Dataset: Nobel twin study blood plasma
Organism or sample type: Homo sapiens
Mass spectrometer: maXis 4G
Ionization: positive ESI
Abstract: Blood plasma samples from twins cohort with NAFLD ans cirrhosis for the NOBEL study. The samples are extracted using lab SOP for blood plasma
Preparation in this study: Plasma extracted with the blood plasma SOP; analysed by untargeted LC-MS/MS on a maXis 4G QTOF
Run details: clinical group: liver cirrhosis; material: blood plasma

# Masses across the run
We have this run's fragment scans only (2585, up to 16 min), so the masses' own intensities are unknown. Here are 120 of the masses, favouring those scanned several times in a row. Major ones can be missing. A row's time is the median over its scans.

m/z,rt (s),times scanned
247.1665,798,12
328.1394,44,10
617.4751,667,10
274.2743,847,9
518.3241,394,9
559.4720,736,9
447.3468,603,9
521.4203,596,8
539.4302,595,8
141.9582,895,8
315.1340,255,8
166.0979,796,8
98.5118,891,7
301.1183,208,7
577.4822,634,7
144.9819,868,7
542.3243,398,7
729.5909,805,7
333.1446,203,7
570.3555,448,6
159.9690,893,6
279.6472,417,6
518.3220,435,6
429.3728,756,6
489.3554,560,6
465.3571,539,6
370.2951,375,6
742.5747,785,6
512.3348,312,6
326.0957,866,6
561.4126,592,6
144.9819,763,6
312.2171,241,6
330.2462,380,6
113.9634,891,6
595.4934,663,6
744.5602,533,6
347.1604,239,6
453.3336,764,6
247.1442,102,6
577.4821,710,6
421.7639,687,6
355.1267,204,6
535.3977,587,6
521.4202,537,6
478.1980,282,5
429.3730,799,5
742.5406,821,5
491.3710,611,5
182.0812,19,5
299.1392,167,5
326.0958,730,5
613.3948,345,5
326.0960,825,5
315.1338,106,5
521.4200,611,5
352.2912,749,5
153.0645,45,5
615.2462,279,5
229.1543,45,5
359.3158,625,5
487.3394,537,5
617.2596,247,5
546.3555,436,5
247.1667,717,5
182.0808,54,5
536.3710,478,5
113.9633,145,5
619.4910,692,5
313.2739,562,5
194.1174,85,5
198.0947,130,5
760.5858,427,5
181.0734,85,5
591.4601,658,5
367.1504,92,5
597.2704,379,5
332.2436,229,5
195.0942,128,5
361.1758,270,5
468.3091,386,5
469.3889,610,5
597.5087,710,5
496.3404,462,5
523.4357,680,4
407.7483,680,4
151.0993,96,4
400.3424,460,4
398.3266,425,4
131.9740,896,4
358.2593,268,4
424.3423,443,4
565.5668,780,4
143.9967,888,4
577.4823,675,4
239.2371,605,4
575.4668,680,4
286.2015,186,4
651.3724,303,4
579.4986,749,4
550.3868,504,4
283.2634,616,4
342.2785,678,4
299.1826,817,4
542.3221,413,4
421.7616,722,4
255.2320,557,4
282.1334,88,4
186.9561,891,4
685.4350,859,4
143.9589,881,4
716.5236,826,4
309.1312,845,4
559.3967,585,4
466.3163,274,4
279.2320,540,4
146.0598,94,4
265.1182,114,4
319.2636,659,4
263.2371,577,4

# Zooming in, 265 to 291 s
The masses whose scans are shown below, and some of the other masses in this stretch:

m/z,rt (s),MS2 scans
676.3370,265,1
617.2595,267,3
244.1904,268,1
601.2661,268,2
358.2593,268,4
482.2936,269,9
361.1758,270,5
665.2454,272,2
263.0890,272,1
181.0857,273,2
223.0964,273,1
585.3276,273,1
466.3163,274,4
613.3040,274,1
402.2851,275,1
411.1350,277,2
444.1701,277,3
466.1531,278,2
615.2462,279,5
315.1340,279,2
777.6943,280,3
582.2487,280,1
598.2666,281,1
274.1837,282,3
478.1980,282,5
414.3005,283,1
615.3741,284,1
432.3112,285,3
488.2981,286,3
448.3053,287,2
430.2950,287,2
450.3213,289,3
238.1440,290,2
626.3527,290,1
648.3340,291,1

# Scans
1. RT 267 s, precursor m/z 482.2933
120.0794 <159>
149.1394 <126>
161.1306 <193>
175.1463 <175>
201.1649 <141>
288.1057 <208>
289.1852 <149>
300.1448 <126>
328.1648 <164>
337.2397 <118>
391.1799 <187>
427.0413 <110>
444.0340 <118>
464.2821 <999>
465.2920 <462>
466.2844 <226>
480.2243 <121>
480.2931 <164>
Losses from the precursor: H2O to 464.2821. Small ions: 149.1394 C5H17N4O+. Formula: undetermined. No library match.

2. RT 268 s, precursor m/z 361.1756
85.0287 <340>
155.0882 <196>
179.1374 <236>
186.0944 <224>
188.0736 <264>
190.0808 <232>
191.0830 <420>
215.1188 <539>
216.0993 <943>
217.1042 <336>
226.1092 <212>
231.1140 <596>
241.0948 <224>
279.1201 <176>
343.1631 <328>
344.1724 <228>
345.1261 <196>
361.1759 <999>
Best ion formula, uncertain: C19H25N2O5+. This scan alone may not settle the call.

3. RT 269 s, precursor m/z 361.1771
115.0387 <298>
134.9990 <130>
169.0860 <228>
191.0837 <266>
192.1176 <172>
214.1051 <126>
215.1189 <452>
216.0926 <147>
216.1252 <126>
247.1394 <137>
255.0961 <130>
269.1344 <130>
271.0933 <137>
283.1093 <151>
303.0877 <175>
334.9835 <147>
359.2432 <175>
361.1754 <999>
Losses from the precursor: C6H10O4 to 215.1189. Small ions: 169.0860 C9H13O3+, 115.0387 C5H7O3+. Formula: undetermined. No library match.

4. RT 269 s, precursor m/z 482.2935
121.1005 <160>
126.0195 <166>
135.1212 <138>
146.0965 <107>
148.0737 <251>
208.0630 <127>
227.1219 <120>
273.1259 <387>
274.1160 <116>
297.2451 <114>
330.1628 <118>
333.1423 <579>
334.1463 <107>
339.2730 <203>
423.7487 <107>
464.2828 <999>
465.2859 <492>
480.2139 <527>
Losses from the precursor: H2O to 464.2828. Small ions: 146.0965 C10H12N+. Formula: undetermined. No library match.

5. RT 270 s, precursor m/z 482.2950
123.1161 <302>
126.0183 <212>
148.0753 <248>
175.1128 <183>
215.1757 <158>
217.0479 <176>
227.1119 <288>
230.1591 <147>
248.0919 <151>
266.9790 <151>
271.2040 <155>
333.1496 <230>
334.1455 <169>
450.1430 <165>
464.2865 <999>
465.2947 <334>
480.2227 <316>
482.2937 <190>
Small ions: 148.0753 C9H10NO+, 126.0183 C5H4NO3+. Formula: undetermined. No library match.

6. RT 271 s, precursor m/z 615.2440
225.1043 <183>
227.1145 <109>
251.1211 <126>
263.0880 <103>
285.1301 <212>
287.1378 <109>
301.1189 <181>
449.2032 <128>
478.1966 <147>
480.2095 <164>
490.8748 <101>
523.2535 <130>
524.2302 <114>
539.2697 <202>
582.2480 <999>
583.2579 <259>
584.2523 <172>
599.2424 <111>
Formula: undetermined. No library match.

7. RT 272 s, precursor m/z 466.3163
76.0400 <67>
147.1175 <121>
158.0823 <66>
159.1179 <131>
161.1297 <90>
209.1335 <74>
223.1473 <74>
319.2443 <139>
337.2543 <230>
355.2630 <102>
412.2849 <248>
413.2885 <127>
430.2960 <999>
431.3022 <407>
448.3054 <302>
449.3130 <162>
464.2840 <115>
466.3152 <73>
Tentatively glycohyocholic acid, CC(CCC(=O)NCC(=O)O)C1CCC2C3C(O)C(O)C4CC(O)CCC4(C)C3CCC12C or a related isomer (C26H43NO6, [M+H]+). (p = 0.57). Likely class: Steroids and steroid derivatives.
Fragment ions: 466.3152 precursor | 449.3130 C26H43NO5+• | 448.3054 C26H42NO5+ (loss of H2O) | 430.2960 C26H40NO4+ (loss of 2 H2O) | 413.2885 C23H41O6+ (loss of C3H3N) | 412.2849 C26H38NO3+ (loss of 3 H2O) | 355.2630 C24H35O2+ | 223.1473 C17H19+ | 147.1175 C11H15+ | 76.0400 C2H6NO2+

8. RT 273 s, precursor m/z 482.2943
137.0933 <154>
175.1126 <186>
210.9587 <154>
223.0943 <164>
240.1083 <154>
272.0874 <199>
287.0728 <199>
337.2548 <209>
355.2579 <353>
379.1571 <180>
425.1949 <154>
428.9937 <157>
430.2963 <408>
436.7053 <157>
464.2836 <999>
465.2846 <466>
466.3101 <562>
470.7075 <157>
Losses from the precursor: H2O to 464.2836. Formula: undetermined. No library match.

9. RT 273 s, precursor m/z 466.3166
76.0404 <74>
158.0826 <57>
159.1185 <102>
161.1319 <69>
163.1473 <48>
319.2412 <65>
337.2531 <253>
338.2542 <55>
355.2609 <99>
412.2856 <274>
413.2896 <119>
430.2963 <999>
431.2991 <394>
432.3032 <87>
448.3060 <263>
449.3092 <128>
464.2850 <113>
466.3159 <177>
Composition C26H44NO6+; not identified further.

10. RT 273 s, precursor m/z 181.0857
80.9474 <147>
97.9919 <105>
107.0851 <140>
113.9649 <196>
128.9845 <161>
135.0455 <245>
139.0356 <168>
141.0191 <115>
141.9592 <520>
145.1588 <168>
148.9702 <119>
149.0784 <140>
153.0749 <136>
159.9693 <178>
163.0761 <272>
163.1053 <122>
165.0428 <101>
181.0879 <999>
Losses from the precursor: C2H2O3 to 107.0851. Small ions: 107.0851 C8H11+. Formula: undetermined. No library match.

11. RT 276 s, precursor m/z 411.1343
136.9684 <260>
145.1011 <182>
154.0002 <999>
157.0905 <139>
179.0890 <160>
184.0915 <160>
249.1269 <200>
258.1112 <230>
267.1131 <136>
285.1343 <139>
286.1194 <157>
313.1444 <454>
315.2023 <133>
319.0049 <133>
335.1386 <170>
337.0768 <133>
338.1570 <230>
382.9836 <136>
Small ions: 145.1011 C11H13+. Formula: undetermined. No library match.

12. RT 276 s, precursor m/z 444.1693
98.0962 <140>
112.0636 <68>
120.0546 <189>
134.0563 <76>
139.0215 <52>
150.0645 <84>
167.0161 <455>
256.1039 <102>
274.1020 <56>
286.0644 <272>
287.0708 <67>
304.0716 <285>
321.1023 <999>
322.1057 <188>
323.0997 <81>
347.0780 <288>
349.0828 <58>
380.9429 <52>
C21H26N5O4S+; most likely C21H25N5O4S as [M+H]+. No structure assigned. This scan alone may not settle the call. (p = 0.75).
Fragment ions: 321.1023 C16H19NO4S+• | 286.0644 C14H12N3O2S+ | 256.1039 C9H14N5O4+ | 167.0161 C8H7O2S+ | 139.0215 C7H7OS+ | 134.0563 C3H8N3O3+ | 120.0546 C6H6N3+ | 98.0962 C6H12N+
Possible structures (probability): Cc1cnc(C(=O)NCCc2ccc(S(=O)(=O)NC(=O)NC3CC=CCC3)cc2)cn1 as [M+H]+ (in silico) (7%) | 4-trans-Hydroxyglipizide, Cc1cnc(C(=O)NCCc2ccc(S(=O)(=O)NC(=O)NC3CCC(O)CC3)cc2)cn1 as [M+H-H2O]+ (5%) | Cc1cnc(C(=O)NCCc2ccc(S(=O)(=O)NC(=O)NC3C=CCCC3)cc2)cn1 as [M+H]+ (in silico) (3%) | other (85%)

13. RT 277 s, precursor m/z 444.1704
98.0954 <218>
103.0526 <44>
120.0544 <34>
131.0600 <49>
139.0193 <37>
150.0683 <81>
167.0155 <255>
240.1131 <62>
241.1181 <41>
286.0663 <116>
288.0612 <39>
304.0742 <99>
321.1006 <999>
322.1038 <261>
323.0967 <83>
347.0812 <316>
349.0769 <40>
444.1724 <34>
C21H26N5O4S+; most likely C21H25N5O4S as [M+H]+. No structure assigned. (p = 0.83).
Fragment ions: 444.1724 precursor | 347.0812 C15H15N4O4S+ (loss of C6H11N) | 321.1006 C14H17N4O3S+ | 304.0742 C14H14N3O3S+ | 286.0663 C16H14O3S+• | 241.1181 C11H17N2O4+ | 167.0155 C8H7O2S+ | 131.0600 C8H7N2+ | 98.0954 C6H12N+
Possible structures for C21H25N5O4S [M+H]+ (probability): Cc1cnc(C(=O)NCCc2ccc(S(=O)(=O)NC(=O)NC3CC=CCC3)cc2)cn1 (in silico) (19%) | other (81%)

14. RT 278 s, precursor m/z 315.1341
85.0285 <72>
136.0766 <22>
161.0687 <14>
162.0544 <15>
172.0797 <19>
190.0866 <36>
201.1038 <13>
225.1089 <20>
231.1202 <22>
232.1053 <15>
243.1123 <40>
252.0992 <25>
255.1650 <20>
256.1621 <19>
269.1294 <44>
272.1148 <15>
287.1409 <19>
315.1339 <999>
C17H19N2O4+; most likely C17H18N2O4 as [M+H]+. No structure assigned.

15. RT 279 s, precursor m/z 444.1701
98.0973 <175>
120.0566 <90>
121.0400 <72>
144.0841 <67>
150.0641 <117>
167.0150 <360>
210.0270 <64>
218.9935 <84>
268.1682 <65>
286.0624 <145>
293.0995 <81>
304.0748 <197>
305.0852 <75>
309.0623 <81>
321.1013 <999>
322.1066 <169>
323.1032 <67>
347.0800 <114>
C21H26N5O4S+; most likely C21H25N5O4S as [M+H]+. No structure assigned. (p = 0.80).
Fragment ions: 347.0800 C15H15N4O4S+ (loss of C6H11N) | 321.1013 C14H17N4O3S+ | 309.0623 C15H9N4O4+ | 304.0748 C14H14N3O3S+ | 167.0150 C8H7O2S+ | 144.0841 C7H14NS+ | 121.0400 C6H5N2O+ | 98.0973 C6H12N+
Possible structures (probability): Cc1cnc(C(=O)NCCc2ccc(S(=O)(=O)NC(=O)NC3CC=CCC3)cc2)cn1 as [M+H]+ (in silico) (9%) | 4-trans-Hydroxyglipizide, Cc1cnc(C(=O)NCCc2ccc(S(=O)(=O)NC(=O)NC3CCC(O)CC3)cc2)cn1 as [M+H-H2O]+ (7%) | Cc1cnc(C(=O)NCCc2ccc(S(=O)(=O)NC(=O)NC3C=CCCC3)cc2)cn1 as [M+H]+ (in silico) (5%) | other (79%)

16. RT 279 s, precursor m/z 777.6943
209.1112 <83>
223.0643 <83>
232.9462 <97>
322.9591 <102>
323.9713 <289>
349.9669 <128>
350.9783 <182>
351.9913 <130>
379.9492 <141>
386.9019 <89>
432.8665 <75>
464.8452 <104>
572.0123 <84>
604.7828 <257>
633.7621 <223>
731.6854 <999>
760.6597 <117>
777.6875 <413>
Best ion formula, uncertain: C49H93O6+. This scan alone may not settle the call. Some main peaks are unassigned, so the spectrum may be mixed.

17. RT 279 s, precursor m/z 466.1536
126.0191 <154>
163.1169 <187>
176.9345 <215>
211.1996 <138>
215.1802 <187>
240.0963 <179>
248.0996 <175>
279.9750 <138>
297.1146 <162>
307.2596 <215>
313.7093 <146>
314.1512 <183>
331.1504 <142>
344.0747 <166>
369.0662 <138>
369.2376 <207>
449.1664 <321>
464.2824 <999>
Appears at about the same time as scan 12, and together they fit one molecule, C21H25N5O4S, as [M+H]+ there and [M+Na]+ here. That would make the ion C21H25N5NaO4S+.

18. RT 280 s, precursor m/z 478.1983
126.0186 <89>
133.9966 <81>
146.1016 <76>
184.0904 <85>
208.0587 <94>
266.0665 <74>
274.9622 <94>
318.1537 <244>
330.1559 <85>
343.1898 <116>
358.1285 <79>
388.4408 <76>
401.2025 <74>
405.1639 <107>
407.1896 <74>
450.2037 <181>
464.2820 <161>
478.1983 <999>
Losses from the precursor: CO to 450.2037. Small ions: 126.0186 C5H4NO3+. Formula: undetermined. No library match.

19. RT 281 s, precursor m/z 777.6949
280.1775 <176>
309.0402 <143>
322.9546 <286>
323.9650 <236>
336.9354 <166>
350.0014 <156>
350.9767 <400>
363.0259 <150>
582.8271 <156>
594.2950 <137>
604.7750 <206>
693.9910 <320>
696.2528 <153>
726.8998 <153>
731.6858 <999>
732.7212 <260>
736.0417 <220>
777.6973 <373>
Best ion formula, uncertain: C49H93O6+. This scan alone may not settle the call. Some main peaks are unassigned, so the spectrum may be mixed.

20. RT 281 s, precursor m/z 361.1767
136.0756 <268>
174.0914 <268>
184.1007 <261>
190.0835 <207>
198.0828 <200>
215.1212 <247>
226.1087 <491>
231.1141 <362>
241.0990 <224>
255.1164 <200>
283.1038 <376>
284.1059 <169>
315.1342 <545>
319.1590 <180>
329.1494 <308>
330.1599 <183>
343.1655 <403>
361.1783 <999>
Losses from the precursor: H2O to 343.1655, CH4O to 329.1494, C2H6O to 315.1342. Small ions: 136.0756 C8H10NO+. Formula: undetermined. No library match.

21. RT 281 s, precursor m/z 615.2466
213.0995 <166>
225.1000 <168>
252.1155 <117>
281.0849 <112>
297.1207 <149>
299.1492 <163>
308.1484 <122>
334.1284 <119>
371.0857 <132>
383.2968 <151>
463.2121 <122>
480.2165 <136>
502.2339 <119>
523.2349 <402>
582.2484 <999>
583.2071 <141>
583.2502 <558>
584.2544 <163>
Formula: undetermined. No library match.

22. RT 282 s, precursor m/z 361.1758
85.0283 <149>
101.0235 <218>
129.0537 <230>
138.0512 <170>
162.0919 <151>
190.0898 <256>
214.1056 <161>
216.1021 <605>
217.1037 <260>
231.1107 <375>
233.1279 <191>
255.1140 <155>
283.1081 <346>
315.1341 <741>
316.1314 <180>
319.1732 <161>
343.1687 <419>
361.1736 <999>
C19H25N2O5+; most likely C19H24N2O5 as [M+H]+. No structure assigned.

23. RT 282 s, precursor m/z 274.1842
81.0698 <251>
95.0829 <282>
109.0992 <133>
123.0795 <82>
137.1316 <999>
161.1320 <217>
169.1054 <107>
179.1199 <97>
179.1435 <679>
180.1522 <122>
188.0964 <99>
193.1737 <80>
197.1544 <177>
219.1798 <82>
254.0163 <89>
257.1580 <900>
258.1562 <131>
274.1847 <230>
Best ion formula, uncertain: C14H28NO2S+. This scan alone may not settle the call. (p = 0.77).
Fragment ions: 274.1847 precursor | 179.1435 C12H19O+ | 161.1320 C12H17+ | 137.1316 C10H17+ | 123.0795 C8H11O+ | 81.0698 C6H9+

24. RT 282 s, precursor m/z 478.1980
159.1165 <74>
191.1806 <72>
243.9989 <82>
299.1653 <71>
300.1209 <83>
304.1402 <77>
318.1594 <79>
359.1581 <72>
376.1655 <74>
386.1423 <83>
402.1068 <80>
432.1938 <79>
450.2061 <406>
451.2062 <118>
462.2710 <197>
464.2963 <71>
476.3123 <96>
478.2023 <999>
Small ions: 159.1165 C12H15+. Formula: undetermined. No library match.

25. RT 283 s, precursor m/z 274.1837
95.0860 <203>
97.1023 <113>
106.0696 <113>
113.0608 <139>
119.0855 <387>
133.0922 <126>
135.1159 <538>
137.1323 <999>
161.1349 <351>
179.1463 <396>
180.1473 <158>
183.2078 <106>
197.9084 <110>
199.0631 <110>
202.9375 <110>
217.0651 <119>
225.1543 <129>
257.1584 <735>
C14H28NO2S+; most likely C14H27NO2S as [M+H]+. No structure assigned. This scan alone may not settle the call. (p = 0.73).
Fragment ions: 161.1349 C9H21S+ | 137.1323 C10H17+ | 135.1159 C10H15+ | 119.0855 C9H11+ | 95.0860 C7H11+

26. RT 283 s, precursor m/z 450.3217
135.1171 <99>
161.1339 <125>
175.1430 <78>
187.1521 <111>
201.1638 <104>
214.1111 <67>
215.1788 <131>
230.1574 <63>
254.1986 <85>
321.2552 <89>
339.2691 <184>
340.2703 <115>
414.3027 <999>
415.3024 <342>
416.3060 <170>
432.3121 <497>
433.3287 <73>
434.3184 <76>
Composition C26H44NO5+; not identified further. This scan alone may not settle the call.

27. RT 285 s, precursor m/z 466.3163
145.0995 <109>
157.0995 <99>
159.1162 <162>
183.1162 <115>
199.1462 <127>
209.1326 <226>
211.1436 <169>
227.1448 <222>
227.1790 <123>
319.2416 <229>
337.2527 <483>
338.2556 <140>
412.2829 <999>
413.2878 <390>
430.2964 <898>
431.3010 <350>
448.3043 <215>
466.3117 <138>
Composition C26H44NO6+; not identified further.

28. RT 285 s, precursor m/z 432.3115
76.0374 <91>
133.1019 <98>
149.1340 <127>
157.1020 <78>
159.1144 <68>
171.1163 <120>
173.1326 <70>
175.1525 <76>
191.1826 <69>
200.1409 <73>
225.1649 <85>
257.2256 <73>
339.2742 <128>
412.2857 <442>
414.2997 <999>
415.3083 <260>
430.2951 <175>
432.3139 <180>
Composition C26H42NO4+; not identified further. (p = 0.98).
Fragment ions: 432.3139 precursor | 415.3083 C26H41NO3+• | 414.2997 C26H40NO3+ (loss of H2O) | 257.2256 C19H29+ | 173.1326 C13H17+ | 171.1163 C13H15+ | 157.1020 C12H13+ | 133.1019 C10H13+

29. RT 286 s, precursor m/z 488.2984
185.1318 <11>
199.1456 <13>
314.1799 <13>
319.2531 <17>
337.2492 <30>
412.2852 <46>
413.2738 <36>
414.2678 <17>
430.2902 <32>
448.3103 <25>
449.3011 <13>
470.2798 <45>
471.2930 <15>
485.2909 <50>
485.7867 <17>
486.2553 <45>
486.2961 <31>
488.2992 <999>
Composition C26H43NNaO6+; not identified further.

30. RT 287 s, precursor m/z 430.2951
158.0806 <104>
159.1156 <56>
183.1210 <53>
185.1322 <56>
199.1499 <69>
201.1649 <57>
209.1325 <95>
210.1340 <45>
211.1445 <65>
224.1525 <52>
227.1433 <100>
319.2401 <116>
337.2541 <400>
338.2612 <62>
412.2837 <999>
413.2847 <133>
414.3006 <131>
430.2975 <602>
Losses from the precursor: H2O to 412.2837. Small ions: 158.0806 C7H12NO3+. Formula: undetermined. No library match.

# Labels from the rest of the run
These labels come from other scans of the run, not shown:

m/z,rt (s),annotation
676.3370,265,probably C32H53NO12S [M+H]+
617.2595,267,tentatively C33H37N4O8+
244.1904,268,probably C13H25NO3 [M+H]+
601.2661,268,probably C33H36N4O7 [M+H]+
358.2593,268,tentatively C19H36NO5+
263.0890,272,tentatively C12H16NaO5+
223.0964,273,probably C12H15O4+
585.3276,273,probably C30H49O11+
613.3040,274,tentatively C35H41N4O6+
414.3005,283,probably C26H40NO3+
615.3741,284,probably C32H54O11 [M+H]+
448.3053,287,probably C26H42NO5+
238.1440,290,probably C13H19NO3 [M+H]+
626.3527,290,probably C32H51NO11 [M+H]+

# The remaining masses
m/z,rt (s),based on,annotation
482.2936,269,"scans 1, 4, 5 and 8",unknown
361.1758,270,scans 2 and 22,probably C19H24N2O5 [M+H]+
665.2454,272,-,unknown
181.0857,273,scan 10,unknown
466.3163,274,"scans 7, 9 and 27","tentatively glycohyocholic acid or an isomer, C26H43NO6 [M+H]+"
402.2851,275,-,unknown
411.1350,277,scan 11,unknown
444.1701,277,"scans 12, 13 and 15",probably C21H25N5O4S [M+H]+
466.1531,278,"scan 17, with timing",probably [M+Na]+ of the molecule that gives 444.1701 (C21H25N5O4S)
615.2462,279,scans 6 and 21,unknown
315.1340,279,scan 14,probably C17H18N2O4 [M+H]+
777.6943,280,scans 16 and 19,tentatively C49H93O6+ (the spectrum may be mixed)
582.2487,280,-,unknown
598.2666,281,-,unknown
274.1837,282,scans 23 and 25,probably C14H27NO2S [M+H]+
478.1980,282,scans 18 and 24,unknown
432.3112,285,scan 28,C26H42NO4+
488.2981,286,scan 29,probably C26H43NNaO6+
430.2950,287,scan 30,unknown
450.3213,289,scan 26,probably C26H44NO5+
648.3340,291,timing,probably [M+Na]+ of the molecule that gives 626.3527 (C32H51NO11)

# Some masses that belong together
- At 277 s, 2 masses probably come from one molecule, C21H25N5O4S: 444.1701 [M+H]+ and 466.1531 [M+Na]+.
- At 290 s, 2 masses probably come from one molecule, C32H51NO11: 626.3527 [M+H]+ and 648.3340 [M+Na]+.